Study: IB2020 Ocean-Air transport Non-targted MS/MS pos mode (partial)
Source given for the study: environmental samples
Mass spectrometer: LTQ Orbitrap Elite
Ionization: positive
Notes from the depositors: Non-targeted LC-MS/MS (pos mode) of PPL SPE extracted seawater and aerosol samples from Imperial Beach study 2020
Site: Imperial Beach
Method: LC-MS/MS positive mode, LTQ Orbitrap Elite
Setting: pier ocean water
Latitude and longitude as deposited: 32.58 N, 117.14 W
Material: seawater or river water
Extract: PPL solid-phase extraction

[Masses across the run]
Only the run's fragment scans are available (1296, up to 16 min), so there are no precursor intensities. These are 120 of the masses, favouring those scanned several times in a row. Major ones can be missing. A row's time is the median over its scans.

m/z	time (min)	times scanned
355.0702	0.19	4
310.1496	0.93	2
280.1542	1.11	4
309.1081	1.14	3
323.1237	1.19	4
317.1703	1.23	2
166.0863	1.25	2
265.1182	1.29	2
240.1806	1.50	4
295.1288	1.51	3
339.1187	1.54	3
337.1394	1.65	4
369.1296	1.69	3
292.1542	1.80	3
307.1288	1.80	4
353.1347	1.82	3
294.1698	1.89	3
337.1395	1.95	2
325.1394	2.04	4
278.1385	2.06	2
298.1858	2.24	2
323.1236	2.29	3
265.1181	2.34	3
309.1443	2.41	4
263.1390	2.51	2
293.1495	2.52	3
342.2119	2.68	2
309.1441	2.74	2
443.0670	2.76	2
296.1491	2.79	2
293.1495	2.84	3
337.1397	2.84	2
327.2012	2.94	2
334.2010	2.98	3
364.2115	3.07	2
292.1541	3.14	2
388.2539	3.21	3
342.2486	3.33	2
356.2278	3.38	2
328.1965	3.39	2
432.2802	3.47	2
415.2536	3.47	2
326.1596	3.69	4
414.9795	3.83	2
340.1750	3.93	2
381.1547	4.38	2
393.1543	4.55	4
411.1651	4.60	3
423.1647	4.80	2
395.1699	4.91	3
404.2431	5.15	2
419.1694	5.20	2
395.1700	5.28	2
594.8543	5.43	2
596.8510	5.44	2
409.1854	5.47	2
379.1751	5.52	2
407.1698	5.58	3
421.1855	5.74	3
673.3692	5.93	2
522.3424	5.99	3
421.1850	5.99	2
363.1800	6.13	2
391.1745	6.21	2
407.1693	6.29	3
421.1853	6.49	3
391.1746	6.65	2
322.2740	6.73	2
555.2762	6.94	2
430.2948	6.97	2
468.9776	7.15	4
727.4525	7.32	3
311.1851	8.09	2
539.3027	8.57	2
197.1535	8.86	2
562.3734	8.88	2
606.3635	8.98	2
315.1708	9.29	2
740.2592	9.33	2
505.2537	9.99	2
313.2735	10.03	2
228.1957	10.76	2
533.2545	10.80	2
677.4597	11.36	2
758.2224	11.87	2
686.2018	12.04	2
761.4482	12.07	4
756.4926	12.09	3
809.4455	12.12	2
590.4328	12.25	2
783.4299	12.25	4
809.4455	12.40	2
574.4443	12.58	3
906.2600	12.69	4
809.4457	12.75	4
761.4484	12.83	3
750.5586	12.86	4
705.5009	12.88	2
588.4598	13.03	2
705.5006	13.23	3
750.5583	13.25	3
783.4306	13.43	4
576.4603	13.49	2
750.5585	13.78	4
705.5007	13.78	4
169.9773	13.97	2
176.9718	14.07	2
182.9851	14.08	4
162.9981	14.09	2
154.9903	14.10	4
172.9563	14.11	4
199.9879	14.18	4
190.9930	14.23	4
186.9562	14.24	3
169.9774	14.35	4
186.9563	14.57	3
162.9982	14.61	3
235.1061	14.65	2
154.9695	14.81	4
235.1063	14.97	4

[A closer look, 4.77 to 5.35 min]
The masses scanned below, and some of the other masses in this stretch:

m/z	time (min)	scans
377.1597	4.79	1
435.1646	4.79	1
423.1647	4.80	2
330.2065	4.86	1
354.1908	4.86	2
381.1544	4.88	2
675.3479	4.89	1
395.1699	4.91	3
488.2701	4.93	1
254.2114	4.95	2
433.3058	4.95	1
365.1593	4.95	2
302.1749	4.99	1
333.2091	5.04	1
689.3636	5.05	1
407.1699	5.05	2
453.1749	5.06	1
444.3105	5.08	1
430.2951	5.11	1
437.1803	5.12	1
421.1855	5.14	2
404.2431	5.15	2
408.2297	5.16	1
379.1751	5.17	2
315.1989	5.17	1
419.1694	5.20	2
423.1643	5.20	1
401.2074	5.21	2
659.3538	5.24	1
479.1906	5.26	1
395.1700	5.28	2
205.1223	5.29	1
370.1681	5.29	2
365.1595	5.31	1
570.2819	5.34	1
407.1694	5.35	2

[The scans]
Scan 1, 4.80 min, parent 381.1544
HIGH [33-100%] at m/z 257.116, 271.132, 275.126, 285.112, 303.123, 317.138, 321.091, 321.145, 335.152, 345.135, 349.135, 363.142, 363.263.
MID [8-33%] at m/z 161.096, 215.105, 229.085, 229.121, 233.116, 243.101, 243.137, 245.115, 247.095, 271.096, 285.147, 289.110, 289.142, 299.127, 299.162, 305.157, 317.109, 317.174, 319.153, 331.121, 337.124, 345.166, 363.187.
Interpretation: Losses from the precursor: H2O to 363.142, CH2O2 + H2O to 317.138.

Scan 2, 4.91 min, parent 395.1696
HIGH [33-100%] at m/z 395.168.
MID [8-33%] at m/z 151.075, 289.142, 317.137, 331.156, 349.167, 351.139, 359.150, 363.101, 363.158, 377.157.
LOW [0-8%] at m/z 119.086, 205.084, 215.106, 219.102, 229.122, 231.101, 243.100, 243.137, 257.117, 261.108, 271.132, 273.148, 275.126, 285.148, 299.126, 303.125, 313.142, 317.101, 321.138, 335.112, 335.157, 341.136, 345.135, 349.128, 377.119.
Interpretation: C20H27O8+; most likely C20H26O8 as [M+H]+. No structure assigned.
Peak assignments:
  m/z 119.086 C9H11+
  m/z 151.075 C9H11O2+
  m/z 205.084 C12H13O3+
  m/z 215.106 C14H15O2+
  m/z 219.102 C13H15O3+
  m/z 229.122 C15H17O2+
  m/z 231.101 C14H15O3+
  m/z 243.100 C15H15O3+
  m/z 243.137 C16H19O2+
  m/z 257.117 C16H17O3+
  m/z 271.132 C17H19O3+
  m/z 273.148 C17H21O3+
  m/z 275.126 C16H19O4+
  m/z 285.148 C18H21O3+
  m/z 289.142 C17H21O4+
  m/z 299.126 C18H19O4+
  m/z 313.142 C19H21O4+
  m/z 317.101 C17H17O6+
  m/z 317.137 C18H21O5+ (C2H6O3 lost)
  m/z 377.157 C20H25O7+ (H2O lost)
  m/z 395.168 precursor

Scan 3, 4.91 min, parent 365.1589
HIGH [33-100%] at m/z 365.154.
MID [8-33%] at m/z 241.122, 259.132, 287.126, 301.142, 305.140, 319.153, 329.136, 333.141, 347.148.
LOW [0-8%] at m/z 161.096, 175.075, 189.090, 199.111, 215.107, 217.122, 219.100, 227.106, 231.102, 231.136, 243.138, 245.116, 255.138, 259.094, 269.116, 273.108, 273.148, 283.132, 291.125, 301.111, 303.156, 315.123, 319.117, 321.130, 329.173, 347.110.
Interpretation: Candidate ion formulas, none certain: C19H25O7+, score 0.93. Top candidate: [M+H]+ of C19H24O7. If C19H25O7+: assigned ions: 347.148 C19H23O6+, 319.153 C18H23O5+, 319.117 C17H19O6+, 301.142 C18H21O4+, 287.126 C17H19O4+, 283.132 C18H19O3+, 273.148 C17H21O3+, 269.116 C17H17O3+, 259.132 C16H19O3+, 259.094 C15H15O4+, 255.138 C17H19O2+, 245.116 C15H17O3+, 243.138 C16H19O2+, 241.122 C16H17O2+, 231.102 C14H15O3+, 227.106 C15H15O2+, 219.100 C13H15O3+, 217.122 C14H17O2+, 215.107 C14H15O2+, 199.111 C14H15O+, 189.090 C12H13O2+, 175.075 C11H11O2+, 161.096 C11H13O+. Losses from the precursor: H2O to 347.148, 2 H2O to 329.136, CH2O2 to 319.153, CH2O2 + H2O to 301.142.

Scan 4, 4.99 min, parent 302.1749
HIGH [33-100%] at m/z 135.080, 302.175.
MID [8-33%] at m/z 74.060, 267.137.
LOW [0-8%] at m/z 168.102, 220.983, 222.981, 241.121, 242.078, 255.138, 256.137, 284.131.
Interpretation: [M+H]+ of C18H23NO3; best candidate, uncertain: 4-[2-[4-(3-amino-2-hydroxypropoxy)phenyl]propan-2-yl]phenol, CC(C)(c1ccc(O)cc1)c1ccc(OCC(O)CN)cc1.
Peak assignments:
  m/z 74.060 C3H8NO+
  m/z 135.080 C9H11O+
  m/z 267.137 C18H19O2+ (H2O + NH3 lost)
  m/z 302.175 precursor
Structure candidates, most likely first:
  4-[2-[4-(3-amino-2-hydroxypropoxy)phenyl]propan-2-yl]phenol, CC(C)(c1ccc(O)cc1)c1ccc(OCC(O)CN)cc1 as [M+H]+: 0.60
  4-[2-[4-(oxiran-2-ylmethoxy)phenyl]propan-2-yl]phenol, CC(C)(c1ccc(O)cc1)c1ccc(OCC2CO2)cc1 as [M+NH4]+: 0.03
  not listed: 0.37

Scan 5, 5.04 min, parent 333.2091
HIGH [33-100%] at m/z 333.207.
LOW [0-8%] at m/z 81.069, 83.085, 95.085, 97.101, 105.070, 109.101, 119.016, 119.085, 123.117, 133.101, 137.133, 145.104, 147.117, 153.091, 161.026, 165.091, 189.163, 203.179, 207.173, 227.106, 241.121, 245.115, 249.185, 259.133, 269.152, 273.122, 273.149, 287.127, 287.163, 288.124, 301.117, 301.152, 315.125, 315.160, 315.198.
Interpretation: Losses from the precursor: H2O to 315.198. Small ions: 147.117 C11H15+, 133.101 C10H13+, 123.117 C9H15+, 119.085 C9H11+, 109.101 C8H13+, 105.070 C8H9+, 97.101 C7H13+, 95.085 C7H11+, 83.085 C6H11+, 81.069 C6H9+.

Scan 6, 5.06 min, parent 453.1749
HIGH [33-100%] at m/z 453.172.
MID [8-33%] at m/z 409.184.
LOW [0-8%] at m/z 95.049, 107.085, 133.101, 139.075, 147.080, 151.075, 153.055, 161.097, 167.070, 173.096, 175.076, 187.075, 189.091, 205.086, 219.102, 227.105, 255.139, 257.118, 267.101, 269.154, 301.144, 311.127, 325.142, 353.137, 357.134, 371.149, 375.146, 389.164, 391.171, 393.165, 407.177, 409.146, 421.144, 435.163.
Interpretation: Tentative composition C22H29O10+. This spectrum alone may not be enough to confirm it.
Peak assignments:
  m/z 95.049 C6H7O+
  m/z 107.085 C8H11+
  m/z 133.101 C10H13+
  m/z 139.075 C8H11O2+
  m/z 147.080 C10H11O+
  m/z 151.075 C9H11O2+
  m/z 167.070 C9H11O3+
  m/z 173.096 C12H13O+
  m/z 187.075 C12H11O2+
  m/z 189.091 C12H13O2+
  m/z 205.086 C12H13O3+
  m/z 227.105 C15H15O2+
  m/z 311.127 C19H19O4+
  m/z 325.142 C20H21O4+
  m/z 353.137 C21H21O5+
  m/z 409.184 C21H29O8+ (CO2 lost)
  m/z 435.163 C22H27O9+ (H2O lost)
  m/z 453.172 precursor

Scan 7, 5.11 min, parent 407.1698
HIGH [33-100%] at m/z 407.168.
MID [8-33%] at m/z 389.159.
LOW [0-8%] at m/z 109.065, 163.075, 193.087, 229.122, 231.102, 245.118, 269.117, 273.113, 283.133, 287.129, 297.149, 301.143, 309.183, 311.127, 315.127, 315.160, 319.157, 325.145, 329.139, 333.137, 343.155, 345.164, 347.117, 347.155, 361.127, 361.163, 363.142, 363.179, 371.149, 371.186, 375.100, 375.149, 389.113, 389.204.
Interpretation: C21H27O8+; most likely C21H26O8 as [M+H]+. No structure assigned.

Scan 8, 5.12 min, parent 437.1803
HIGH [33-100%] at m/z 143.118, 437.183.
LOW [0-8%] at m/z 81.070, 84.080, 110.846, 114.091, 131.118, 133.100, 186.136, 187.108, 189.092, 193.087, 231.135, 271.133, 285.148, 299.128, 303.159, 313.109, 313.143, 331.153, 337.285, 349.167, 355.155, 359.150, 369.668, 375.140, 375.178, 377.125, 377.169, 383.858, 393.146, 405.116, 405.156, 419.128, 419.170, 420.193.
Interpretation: Small ions: 143.118 C7H15N2O+, 131.118 C6H15N2O+, 84.080 C5H10N+.

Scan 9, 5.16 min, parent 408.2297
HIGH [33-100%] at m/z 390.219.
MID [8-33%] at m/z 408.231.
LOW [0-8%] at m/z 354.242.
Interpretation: Tentative composition C23H35ClNO3+.

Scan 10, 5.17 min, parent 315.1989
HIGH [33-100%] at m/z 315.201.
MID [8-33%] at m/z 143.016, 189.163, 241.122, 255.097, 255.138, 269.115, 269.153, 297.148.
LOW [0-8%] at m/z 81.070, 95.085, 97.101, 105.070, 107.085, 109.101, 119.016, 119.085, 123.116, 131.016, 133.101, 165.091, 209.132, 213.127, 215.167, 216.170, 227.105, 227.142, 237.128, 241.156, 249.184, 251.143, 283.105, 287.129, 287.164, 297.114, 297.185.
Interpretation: Small ions: 123.116 C9H15+, 109.101 C8H13+, 107.085 C8H11+, 105.070 C8H9+, 97.101 C7H13+, 95.085 C7H11+, 81.070 C6H9+.

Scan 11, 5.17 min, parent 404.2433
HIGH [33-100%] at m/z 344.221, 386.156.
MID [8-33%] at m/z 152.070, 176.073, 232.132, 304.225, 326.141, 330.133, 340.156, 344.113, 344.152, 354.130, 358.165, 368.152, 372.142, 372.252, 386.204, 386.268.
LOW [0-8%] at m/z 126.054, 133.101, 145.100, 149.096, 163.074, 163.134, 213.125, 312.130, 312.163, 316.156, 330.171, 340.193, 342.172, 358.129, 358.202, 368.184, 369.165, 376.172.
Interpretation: Losses from the precursor: C2H4O2 to 344.221. Small ions: 152.070 C8H10NO2+, 149.096 C10H13O+, 133.101 C10H13+, 126.054 C6H8NO2+.

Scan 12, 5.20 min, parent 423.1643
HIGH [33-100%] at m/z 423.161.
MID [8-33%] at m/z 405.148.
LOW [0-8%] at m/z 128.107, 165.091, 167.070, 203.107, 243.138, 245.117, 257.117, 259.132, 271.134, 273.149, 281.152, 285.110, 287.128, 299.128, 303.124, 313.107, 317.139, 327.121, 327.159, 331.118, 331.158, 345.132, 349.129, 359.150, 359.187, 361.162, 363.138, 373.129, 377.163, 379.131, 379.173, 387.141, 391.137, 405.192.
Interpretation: Tentative composition C21H27O9+.

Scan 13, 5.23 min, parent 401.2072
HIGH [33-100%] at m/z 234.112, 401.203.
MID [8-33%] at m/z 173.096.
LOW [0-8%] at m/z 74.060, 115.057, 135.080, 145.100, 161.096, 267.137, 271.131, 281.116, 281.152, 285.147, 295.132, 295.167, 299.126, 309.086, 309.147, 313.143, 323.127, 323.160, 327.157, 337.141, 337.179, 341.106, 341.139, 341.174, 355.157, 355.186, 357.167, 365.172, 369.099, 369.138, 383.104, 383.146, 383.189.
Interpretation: Candidate ion formulas, none certain: C22H29N2O5+, score 0.18. Small ions: 135.080 C9H11O+.

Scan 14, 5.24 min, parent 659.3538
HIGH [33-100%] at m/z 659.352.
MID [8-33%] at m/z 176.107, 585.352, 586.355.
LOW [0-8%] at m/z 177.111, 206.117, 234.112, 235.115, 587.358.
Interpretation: Losses from the precursor: C2H2O3 to 585.352.

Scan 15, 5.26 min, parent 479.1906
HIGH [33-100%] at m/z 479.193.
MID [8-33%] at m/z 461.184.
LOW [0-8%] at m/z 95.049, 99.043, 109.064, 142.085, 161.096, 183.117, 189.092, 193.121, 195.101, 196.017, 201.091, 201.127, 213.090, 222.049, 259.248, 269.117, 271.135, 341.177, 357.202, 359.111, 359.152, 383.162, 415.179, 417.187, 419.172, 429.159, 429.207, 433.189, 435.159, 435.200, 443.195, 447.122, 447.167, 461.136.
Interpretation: Losses from the precursor: CO2 to 435.200. Small ions: 142.085 C7H12NO2+, 109.064 C7H9O+, 99.043 C5H7O2+, 95.049 C6H7O+.

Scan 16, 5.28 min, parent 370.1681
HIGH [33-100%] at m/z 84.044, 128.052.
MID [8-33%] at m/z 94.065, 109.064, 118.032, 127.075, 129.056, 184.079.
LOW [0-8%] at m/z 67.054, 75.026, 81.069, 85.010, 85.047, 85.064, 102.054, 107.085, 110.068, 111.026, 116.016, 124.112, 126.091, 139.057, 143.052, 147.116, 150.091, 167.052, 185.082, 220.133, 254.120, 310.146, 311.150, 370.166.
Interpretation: C18H28NO5S+; most likely C18H27NO5S as [M+H]+. No structure assigned.
Peak assignments:
  m/z 67.054 C5H7+
  m/z 84.044 C4H6NO+
  m/z 94.065 C6H8N+
  m/z 109.064 C7H9O+
  m/z 116.016 C4H6NOS+
  m/z 118.032 C4H8NOS+
  m/z 127.075 C7H11O2+
  m/z 128.052 C6H10NS+
  m/z 184.079 C9H14NOS+
  m/z 220.133 C13H18NO2+
  m/z 254.120 C13H20NO2S+
  m/z 310.146 C16H24NO3S+ (C2H4O2 lost)
  m/z 370.166 precursor

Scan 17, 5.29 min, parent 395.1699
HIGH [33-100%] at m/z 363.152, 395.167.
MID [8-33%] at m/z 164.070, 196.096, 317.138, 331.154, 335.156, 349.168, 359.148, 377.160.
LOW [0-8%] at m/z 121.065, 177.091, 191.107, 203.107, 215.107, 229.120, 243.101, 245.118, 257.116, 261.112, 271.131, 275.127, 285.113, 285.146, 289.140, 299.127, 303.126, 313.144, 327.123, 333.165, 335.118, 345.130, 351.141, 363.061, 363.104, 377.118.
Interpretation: The ion is C20H27O8+.

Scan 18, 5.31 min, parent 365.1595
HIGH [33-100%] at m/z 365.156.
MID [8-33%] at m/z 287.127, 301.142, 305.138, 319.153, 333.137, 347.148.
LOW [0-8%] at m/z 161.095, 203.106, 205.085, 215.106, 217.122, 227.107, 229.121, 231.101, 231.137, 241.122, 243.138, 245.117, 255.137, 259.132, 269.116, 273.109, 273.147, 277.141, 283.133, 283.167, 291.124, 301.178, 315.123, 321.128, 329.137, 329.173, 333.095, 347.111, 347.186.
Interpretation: C19H25O7+; most likely C19H24O7 as [M+H]+. No structure assigned.
Peak assignments:
  m/z 161.095 C11H13O+
  m/z 203.106 C13H15O2+
  m/z 205.085 C12H13O3+
  m/z 215.106 C14H15O2+
  m/z 217.122 C14H17O2+
  m/z 229.121 C15H17O2+
  m/z 231.101 C14H15O3+
  m/z 231.137 C15H19O2+
  m/z 245.117 C15H17O3+
  m/z 255.137 C17H19O2+
  m/z 259.132 C16H19O3+
  m/z 269.116 C17H17O3+
  m/z 273.147 C17H21O3+ (C2H4O4 lost)
  m/z 287.127 C17H19O4+ (C2H6O3 lost)
  m/z 301.142 C18H21O4+ (CH2O2 + H2O lost)
  m/z 319.153 C18H23O5+ (CH2O2 lost)
  m/z 329.137 C19H21O5+ (2 H2O lost)
  m/z 347.148 C19H23O6+ (H2O lost)
  m/z 365.156 precursor

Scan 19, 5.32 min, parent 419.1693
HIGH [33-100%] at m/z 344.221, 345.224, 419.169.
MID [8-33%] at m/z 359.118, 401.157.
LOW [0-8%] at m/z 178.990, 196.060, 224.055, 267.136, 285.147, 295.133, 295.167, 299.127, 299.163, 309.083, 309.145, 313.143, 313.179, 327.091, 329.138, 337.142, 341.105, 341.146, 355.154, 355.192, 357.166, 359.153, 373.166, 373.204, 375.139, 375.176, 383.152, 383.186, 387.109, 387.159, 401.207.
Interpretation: The ion is C22H27O8+. This scan alone may not settle the call.

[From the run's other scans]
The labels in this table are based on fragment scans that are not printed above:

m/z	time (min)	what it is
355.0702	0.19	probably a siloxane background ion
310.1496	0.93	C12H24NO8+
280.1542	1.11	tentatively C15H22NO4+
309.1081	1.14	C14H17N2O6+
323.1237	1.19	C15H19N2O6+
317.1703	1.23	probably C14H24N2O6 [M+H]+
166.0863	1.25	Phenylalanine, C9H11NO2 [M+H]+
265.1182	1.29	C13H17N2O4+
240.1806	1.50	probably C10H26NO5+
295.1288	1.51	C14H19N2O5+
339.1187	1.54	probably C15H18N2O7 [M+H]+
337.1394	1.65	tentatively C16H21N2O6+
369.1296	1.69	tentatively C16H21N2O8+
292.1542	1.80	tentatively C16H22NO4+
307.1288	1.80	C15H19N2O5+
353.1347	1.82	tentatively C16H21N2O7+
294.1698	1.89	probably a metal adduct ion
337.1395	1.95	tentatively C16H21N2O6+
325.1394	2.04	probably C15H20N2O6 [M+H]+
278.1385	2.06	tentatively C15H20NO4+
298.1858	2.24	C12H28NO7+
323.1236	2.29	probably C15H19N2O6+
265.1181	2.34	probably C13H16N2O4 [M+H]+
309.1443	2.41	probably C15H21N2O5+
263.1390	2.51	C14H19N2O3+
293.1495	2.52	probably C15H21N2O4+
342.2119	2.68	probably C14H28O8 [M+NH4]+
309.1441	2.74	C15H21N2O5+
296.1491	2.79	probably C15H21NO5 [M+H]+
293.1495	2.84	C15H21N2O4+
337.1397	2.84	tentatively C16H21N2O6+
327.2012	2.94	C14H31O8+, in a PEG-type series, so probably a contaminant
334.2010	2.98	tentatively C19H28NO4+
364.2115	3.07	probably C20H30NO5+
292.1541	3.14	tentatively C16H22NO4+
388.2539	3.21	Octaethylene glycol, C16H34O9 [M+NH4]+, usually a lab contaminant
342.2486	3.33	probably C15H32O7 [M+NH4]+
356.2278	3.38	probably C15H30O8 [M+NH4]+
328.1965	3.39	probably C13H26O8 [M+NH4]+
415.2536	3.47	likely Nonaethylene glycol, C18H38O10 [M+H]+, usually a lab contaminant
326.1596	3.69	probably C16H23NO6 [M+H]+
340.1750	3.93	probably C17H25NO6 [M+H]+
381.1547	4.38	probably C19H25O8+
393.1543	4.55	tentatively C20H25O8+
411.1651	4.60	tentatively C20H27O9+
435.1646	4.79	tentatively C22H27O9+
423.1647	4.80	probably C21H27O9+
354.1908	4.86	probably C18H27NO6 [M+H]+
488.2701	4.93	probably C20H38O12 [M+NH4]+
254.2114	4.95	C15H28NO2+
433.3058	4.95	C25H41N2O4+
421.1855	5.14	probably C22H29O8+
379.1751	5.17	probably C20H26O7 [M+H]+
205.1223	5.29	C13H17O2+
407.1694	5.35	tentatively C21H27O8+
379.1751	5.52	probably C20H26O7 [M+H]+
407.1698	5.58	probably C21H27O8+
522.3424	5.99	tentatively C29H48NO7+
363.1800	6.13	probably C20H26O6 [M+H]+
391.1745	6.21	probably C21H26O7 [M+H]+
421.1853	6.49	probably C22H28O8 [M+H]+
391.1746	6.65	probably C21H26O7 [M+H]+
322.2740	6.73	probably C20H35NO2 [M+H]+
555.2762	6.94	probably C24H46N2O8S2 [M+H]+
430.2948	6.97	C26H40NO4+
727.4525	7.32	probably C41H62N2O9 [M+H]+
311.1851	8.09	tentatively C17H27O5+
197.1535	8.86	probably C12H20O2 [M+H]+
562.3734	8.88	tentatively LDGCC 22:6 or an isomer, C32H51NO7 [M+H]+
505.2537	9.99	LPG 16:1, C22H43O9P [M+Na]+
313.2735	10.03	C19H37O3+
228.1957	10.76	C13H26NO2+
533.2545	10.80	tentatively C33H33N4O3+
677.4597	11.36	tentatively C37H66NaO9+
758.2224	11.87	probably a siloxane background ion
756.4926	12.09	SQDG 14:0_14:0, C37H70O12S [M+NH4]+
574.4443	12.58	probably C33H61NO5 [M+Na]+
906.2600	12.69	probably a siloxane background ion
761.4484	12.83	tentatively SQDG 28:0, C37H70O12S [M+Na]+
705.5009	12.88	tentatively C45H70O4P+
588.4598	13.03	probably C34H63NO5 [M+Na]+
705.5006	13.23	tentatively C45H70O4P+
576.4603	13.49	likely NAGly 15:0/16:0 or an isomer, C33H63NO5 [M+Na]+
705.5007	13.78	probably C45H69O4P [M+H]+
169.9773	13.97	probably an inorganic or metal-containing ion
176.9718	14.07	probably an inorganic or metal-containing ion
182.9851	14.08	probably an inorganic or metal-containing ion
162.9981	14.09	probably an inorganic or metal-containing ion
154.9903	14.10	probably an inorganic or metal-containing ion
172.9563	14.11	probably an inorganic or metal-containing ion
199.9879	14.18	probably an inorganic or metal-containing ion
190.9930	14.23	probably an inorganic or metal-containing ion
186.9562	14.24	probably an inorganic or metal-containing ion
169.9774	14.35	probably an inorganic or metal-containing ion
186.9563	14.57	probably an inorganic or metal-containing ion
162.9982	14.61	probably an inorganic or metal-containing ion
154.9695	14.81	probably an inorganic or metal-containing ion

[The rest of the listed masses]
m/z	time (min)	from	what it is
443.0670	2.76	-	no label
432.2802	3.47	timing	probably [M+NH4]+ of the molecule that gives 415.2536 (likely Nonaethylene glycol), usually a lab contaminant
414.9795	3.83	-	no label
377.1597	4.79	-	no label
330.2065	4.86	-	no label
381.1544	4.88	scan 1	no label
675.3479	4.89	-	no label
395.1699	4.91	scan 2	probably C20H26O8 [M+H]+
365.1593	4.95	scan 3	no label
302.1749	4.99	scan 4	tentatively 4-[2-[4-(3-amino-2-hydroxypropoxy)phenyl]propan-2-yl]phenol, C18H23NO3 [M+H]+, usually a lab contaminant
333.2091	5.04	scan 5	no label
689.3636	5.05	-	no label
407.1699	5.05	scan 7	probably C21H26O8 [M+H]+
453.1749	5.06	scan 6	tentatively C22H29O10+
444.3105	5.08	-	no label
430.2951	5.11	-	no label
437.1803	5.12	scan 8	no label
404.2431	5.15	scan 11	no label
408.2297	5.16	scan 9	tentatively C23H35ClNO3+
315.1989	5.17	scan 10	no label
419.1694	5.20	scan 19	probably C22H27O8+
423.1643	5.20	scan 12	tentatively C21H27O9+
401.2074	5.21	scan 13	no label
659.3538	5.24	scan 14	no label
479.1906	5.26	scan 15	no label
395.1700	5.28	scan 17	probably C20H27O8+
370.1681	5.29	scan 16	probably C18H27NO5S [M+H]+
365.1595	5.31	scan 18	probably C19H24O7 [M+H]+
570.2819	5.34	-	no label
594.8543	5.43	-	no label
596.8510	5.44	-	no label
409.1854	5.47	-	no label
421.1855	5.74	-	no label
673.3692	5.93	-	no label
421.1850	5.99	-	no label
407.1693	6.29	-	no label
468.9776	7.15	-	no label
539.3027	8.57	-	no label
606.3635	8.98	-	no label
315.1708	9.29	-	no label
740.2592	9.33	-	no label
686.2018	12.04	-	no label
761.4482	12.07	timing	probably [M+Na]+ of the molecule that gives 756.4926 (SQDG 14:0_14:0)
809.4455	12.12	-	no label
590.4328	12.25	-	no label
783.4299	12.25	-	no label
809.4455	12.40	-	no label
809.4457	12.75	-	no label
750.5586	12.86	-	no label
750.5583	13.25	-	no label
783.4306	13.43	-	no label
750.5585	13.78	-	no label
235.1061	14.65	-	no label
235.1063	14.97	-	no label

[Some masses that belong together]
- At 3.47 min, 2 masses probably come from one molecule, likely Nonaethylene glycol (C18H38O10), usually a lab contaminant: 415.2536 [M+H]+ and 432.2802 [M+NH4]+.
- At 12.09 min, 2 masses probably come from one molecule, SQDG 14:0_14:0 (C37H70O12S): 756.4926 [M+NH4]+ and 761.4482 [M+Na]+.